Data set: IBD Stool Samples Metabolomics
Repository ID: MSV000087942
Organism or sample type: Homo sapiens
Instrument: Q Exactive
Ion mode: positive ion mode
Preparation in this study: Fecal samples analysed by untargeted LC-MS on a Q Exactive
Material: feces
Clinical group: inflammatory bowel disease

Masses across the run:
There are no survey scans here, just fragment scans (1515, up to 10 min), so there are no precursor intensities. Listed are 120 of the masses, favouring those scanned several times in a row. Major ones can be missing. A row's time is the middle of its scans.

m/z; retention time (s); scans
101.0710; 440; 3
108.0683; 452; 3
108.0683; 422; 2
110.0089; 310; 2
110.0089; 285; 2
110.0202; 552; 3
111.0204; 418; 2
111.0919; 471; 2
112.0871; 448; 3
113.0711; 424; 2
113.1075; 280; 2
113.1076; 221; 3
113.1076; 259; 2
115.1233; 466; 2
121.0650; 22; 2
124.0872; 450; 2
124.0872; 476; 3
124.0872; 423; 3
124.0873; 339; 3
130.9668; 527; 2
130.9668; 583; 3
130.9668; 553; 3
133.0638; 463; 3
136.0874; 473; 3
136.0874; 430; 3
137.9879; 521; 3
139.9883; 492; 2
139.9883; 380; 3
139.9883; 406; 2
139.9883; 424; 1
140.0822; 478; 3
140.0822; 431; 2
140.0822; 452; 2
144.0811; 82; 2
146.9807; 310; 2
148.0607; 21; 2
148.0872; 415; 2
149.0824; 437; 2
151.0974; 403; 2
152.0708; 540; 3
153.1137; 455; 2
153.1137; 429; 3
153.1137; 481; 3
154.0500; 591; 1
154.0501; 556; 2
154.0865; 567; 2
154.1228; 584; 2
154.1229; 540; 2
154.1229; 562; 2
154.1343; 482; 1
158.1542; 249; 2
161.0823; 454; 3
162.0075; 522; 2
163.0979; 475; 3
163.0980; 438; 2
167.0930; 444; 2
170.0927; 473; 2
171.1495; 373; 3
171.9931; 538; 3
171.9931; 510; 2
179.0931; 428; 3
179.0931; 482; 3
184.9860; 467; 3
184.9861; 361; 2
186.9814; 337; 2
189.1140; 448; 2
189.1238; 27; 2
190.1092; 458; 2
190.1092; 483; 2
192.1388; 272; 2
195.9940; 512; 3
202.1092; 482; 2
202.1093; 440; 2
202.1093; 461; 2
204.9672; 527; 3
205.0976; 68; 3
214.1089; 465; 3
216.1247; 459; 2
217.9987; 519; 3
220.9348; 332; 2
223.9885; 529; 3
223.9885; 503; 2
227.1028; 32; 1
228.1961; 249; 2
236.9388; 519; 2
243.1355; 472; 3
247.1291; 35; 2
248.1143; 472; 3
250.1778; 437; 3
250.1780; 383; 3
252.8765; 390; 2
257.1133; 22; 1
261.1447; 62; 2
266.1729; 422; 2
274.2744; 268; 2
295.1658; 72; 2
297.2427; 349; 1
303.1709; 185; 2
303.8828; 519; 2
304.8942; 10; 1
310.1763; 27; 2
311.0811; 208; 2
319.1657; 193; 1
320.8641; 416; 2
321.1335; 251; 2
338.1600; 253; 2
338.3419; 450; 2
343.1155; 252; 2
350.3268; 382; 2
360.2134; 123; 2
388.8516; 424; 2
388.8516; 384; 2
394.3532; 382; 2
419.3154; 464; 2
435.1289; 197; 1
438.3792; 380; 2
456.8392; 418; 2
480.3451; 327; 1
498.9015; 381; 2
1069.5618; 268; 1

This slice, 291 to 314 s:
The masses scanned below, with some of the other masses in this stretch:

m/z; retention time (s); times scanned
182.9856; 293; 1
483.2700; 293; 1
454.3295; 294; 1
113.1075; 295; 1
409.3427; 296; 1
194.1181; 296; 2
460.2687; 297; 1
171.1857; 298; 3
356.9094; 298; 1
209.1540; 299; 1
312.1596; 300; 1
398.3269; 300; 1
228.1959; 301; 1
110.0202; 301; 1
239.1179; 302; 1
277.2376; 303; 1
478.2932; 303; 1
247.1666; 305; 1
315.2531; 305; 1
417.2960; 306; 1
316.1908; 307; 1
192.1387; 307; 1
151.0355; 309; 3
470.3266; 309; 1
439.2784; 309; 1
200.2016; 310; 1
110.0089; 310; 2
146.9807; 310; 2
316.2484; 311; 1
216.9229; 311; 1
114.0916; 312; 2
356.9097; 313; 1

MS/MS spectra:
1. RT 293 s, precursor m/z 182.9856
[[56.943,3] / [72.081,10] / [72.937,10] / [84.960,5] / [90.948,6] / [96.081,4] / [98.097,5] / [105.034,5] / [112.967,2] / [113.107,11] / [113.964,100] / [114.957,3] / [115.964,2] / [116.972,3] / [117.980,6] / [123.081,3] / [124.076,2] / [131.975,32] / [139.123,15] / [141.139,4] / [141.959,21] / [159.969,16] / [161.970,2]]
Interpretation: Reads as inorganic or metal-containing ion. Confidence 0.80.

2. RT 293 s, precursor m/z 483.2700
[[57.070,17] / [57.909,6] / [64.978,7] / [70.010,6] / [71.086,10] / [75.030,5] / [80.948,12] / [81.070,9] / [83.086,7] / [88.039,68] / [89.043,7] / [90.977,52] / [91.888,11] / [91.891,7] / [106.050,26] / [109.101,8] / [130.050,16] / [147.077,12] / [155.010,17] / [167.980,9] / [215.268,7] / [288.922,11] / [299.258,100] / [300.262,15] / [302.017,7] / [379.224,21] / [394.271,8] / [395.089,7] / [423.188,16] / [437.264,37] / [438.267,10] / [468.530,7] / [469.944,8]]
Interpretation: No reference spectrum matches. No formula scored well. Neutral losses: CH2O2 to 437.264. Fragments with one fitting formula: 147.077 C5H11N2O3+, 130.050 C5H8NO3+, 109.101 C8H13+, 106.050 C3H8NO3+, 88.039 C3H6NO2+, 83.086 C6H11+, 81.070 C6H9+, 71.086 C5H11+, 57.070 C4H9+.

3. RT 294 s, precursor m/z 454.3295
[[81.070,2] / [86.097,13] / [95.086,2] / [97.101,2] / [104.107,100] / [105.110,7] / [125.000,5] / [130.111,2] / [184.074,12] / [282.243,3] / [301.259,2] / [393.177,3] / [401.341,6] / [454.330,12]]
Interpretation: Probably LPC O-14:0, C22H48NO6P, as [M+H]+. Confidence 0.77.
Peaks:
  454.330: precursor
  184.074: C5H15NO4P+
  125.000: C2H6O4P+
  104.107: C5H14NO+
  86.097: C5H12N+

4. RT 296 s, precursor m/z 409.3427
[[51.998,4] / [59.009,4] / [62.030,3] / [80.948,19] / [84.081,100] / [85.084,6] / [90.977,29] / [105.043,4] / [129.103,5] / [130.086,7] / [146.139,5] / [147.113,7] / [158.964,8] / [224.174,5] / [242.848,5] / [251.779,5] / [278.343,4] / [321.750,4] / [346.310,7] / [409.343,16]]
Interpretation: Probably FA 18:2 amide of lysine, C24H44N2O3, as [M+H]+. Confidence 0.89.
Peaks:
  409.343: precursor
  147.113: C6H15N2O2+
  130.086: C6H12NO2+
  129.103: C6H13N2O+
  84.081: C5H10N+

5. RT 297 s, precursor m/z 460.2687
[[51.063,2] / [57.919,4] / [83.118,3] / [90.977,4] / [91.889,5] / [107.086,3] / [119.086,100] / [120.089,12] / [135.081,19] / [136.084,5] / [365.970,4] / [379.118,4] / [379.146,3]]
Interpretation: Tentative composition C26H38NO6+. A better scan would help confirm this. Confidence 0.70.
Peaks:
  135.081: C9H11O+
  119.086: C9H11+

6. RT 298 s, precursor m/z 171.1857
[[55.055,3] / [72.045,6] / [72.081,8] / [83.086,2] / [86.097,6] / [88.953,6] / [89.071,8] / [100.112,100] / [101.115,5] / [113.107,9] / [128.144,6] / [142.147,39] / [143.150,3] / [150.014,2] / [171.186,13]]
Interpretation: C10H23N2+; most likely C10H22N2 as [M+H]+. No structure assigned. Confidence 0.89.
Structure candidates for C10H22N2 [M+H]+, most likely first:
  0.17 N,N,N',N'-tetraethylethene-1,2-diamine, CCN(C=CN(CC)CC)CC
  0.83 something else
Peaks:
  171.186: precursor
  128.144: C8H18N+ (loss of C2H5N)
  113.107: C6H13N2+ (loss of C4H10)
  100.112: C6H14N+ (loss of C4H9N)
  86.097: C5H12N+ (loss of C5H11N)
  72.081: C4H10N+ (loss of C6H13N)

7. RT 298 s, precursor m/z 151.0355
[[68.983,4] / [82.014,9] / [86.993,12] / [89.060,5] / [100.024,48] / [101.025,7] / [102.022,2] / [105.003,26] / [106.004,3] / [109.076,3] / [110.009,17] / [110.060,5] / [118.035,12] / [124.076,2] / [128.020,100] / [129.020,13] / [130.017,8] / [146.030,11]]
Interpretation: Probably not a sample metabolite as such: magnesium adduct ion, MgC5H7N2O2+. Confidence 0.79.

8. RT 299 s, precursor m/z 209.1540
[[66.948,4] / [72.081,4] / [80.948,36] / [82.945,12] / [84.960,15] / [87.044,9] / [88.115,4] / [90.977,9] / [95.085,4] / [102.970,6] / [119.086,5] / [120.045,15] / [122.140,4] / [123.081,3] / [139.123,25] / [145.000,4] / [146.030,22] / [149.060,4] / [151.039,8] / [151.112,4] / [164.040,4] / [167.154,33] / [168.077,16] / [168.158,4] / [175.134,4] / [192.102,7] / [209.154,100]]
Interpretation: Tentative composition C13H21O2+. A better scan would help confirm this. Some main peaks are unassigned, so the spectrum may be mixed.

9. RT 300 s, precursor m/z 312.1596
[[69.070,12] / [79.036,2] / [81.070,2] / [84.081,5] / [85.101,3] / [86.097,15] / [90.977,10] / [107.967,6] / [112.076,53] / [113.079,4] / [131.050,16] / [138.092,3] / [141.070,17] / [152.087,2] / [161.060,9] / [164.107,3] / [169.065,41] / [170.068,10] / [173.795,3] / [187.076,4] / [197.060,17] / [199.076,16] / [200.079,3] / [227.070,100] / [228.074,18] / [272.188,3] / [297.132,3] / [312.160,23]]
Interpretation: Likely Piperettine, O=C(C=CC=CC=Cc1ccc2c(c1)OCO2)N1CCCCC1 (C19H21NO3, [M+H]+). Confidence 0.72.
Structure candidates for C19H21NO3 [M+H]+, most likely first:
  0.72 Piperettine, O=C(C=CC=CC=Cc1ccc2c(c1)OCO2)N1CCCCC1
  0.28 something else
Peaks:
  312.160: precursor
  227.070: C14H11O3+ (loss of C5H11N)
  199.076: C13H11O2+
  197.060: C13H9O2+
  169.065: C12H9O+
  161.060: C10H9O2+
  141.070: C11H9+
  131.050: C9H7O+
  112.076: C6H10NO+
  86.097: C5H12N+
  84.081: C5H10N+ tetrahydropyridinium (piperidine type)
  69.070: C5H9+

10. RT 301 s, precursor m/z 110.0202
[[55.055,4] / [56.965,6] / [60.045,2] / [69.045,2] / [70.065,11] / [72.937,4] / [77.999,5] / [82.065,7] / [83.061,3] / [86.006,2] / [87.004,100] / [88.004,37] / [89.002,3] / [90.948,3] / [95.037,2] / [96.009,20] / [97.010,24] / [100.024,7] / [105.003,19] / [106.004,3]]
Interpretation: Reads as inorganic or metal-containing ion. Confidence 0.91.

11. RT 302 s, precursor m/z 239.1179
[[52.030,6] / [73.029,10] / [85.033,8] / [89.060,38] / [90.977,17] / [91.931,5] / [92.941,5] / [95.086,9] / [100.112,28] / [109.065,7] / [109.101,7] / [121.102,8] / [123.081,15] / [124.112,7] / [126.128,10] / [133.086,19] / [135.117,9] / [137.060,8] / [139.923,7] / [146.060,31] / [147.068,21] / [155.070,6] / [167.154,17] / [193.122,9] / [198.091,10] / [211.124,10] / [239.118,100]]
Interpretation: Tentative composition C15H15N2O+. A better scan would help confirm this.

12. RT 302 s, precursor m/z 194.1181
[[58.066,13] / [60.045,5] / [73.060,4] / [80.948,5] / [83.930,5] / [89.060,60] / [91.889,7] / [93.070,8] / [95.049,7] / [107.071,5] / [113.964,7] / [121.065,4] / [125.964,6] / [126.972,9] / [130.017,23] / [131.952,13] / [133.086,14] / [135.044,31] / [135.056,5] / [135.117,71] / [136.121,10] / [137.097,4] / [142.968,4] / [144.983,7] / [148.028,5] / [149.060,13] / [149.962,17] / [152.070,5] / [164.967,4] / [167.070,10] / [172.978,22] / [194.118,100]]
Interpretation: Tentative composition C11H16NO2+. A better scan would help confirm this. Confidence 0.78.
Structure candidates, most likely first:
  0.24 (3-carboxyphenyl)methyl-trimethylazanium, C[N+](C)(C)Cc1cccc(C(=O)O)c1 as [M]+
  0.13 (4-carboxyphenyl)methyl-trimethylazanium, C[N+](C)(C)Cc1ccc(C(=O)O)cc1 as [M]+
  0.05 1,3-Benzodioxolylbutanamine, CCC(N)Cc1ccc2c(c1)OCO2 as [M+H]+
  0.58 something else
Peaks:
  194.118: precursor
  152.070: C8H10NO2+ (loss of C3H6)
  149.060: C9H9O2+ (loss of C2H7N)
  137.097: C9H13O+ (loss of C2H3NO)
  135.117: C10H15+ (loss of CHNO2)
  135.044: C8H7O2+ (loss of C3H9N)
  121.065: C8H9O+ (loss of C3H7NO)
  95.049: C6H7O+ (loss of C5H9NO)
  93.070: C7H9+
  60.045: C2H6NO+
  58.066: C3H8N+

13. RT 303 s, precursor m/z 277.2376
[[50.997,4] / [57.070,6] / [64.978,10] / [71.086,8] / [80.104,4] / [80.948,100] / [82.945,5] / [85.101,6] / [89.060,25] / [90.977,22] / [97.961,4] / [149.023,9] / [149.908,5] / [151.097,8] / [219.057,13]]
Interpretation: Ion formula C15H33O4+; adduct and structure open. Some main peaks are unassigned, so the spectrum may be mixed.

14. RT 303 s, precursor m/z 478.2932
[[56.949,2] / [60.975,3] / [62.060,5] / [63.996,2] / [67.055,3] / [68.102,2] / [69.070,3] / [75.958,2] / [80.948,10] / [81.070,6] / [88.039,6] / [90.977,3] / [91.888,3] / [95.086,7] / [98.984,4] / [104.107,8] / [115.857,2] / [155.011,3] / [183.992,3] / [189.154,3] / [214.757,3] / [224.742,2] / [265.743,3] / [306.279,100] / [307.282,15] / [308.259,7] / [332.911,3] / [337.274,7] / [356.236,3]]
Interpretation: Tentatively GP-NAE 18:2, CCCCCC=CCC=CCCCCCCCC(=O)NCCOP(=O)(O)OCC(O)CO or a related isomer (C23H44NO7P, [M+H]+). Confidence 0.61. Class: Glycerophospholipids.
Peaks:
  337.274: C21H37O3+
  308.259: C19H34NO2+
  306.279: C20H36NO+
  104.107: C5H14NO+
  95.086: C7H11+
  88.039: C3H6NO2+
  81.070: C6H9+
  62.060: C2H8NO+

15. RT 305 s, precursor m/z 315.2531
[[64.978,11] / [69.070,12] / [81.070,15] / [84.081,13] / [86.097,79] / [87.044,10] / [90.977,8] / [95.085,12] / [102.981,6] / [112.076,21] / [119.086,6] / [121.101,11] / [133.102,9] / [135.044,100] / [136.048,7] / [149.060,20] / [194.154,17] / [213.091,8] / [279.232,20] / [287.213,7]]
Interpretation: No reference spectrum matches. No formula scored well. Neutral losses: 2 H2O to 279.232. Fragments with one fitting formula: 112.076 C6H10NO+, 95.085 C7H11+, 87.044 C4H7O2+, 86.097 C5H12N+, 84.081 C5H10N+, 81.070 C6H9+, 69.070 C5H9+. Possible markers: 86.097 (leucine or isoleucine immonium).

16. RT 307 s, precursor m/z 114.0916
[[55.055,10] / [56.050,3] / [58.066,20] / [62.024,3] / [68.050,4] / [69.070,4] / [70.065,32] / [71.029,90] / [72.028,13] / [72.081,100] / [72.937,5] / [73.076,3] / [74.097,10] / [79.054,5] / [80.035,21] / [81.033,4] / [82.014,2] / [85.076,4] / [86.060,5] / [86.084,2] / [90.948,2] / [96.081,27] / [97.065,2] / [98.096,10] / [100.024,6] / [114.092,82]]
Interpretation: C6H12NO+; most likely C6H11NO as [M+H]+. No structure assigned. Confidence 0.72.
Peaks:
  114.092: precursor
  96.081: C6H10N+ (loss of H2O)
  86.060: C4H8NO+ (loss of C2H4)
  79.054: C6H7+ (loss of H2O + NH3)
  72.081: C4H10N+ (loss of C2H2O)
  70.065: C4H8N+ (loss of C2H4O)
  69.070: C5H9+ (loss of CH3NO)
  58.066: C3H8N+ (loss of C3H4O)
  55.055: C4H7+ (loss of C2H5NO)

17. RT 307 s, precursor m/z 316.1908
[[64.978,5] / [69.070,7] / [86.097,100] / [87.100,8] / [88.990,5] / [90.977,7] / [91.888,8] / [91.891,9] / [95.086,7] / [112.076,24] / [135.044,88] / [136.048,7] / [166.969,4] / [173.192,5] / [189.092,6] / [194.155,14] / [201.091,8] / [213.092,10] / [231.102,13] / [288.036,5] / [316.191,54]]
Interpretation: Likely piperettine, O=C(CCCCC=Cc1ccc2c(c1)OCO2)N1CCCCC1 (C19H25NO3, [M+H]+). Confidence 0.78.
Structure candidates for C19H25NO3 [M+H]+, most likely first:
  0.78 piperettine, O=C(CCCCC=Cc1ccc2c(c1)OCO2)N1CCCCC1
  0.22 something else
Peaks:
  316.191: precursor
  231.102: C14H15O3+ (loss of C5H11N)
  213.092: C14H13O2+
  201.091: C13H13O2+
  194.155: C12H20NO+
  189.092: C12H13O2+
  135.044: C8H7O2+
  112.076: C6H10NO+
  95.086: C7H11+
  86.097: C5H12N+
  69.070: C5H9+

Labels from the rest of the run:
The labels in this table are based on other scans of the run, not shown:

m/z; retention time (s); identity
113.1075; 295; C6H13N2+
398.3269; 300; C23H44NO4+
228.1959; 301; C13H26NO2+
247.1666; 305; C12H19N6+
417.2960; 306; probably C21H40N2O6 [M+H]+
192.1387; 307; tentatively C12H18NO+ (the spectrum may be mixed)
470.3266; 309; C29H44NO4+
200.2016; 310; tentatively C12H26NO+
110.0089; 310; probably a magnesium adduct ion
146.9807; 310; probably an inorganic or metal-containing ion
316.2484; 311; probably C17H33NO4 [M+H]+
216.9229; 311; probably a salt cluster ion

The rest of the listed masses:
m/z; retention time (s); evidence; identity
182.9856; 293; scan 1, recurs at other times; probably an inorganic or metal-containing ion (perhaps background, or a peak's tail)
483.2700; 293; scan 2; unknown
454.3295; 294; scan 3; likely LPC O-14:0, C22H48NO6P [M+H]+
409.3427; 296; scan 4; likely FA 18:2 amide of lysine, C24H44N2O3 [M+H]+
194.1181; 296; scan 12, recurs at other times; tentatively C11H16NO2+ (perhaps background, or a peak's tail)
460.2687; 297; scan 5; tentatively C26H38NO6+
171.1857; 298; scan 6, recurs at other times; probably C10H22N2 [M+H]+ (perhaps background, or a peak's tail)
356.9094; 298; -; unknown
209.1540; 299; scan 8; tentatively C13H21O2+ (the spectrum may be mixed)
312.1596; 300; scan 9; likely Piperettine, C19H21NO3 [M+H]+
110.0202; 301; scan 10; probably an inorganic or metal-containing ion
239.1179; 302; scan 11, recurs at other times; tentatively C15H15N2O+ (perhaps background, or a peak's tail)
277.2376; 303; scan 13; probably C15H33O4+ (the spectrum may be mixed)
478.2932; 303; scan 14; tentatively GP-NAE 18:2 or an isomer, C23H44NO7P [M+H]+
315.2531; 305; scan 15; unknown
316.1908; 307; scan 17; likely piperettine, C19H25NO3 [M+H]+
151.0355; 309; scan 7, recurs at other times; probably a magnesium adduct ion (perhaps background, or a peak's tail)
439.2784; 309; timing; probably [M+Na]+ of the molecule that gives 417.2960 (C21H40N2O6)
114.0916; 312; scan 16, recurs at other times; probably C6H11NO [M+H]+ (perhaps background, or a peak's tail)
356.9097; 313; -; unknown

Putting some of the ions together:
- At 306 s, 2 masses probably come from one molecule, C21H40N2O6: 417.2960 [M+H]+ and 439.2784 [M+Na]+.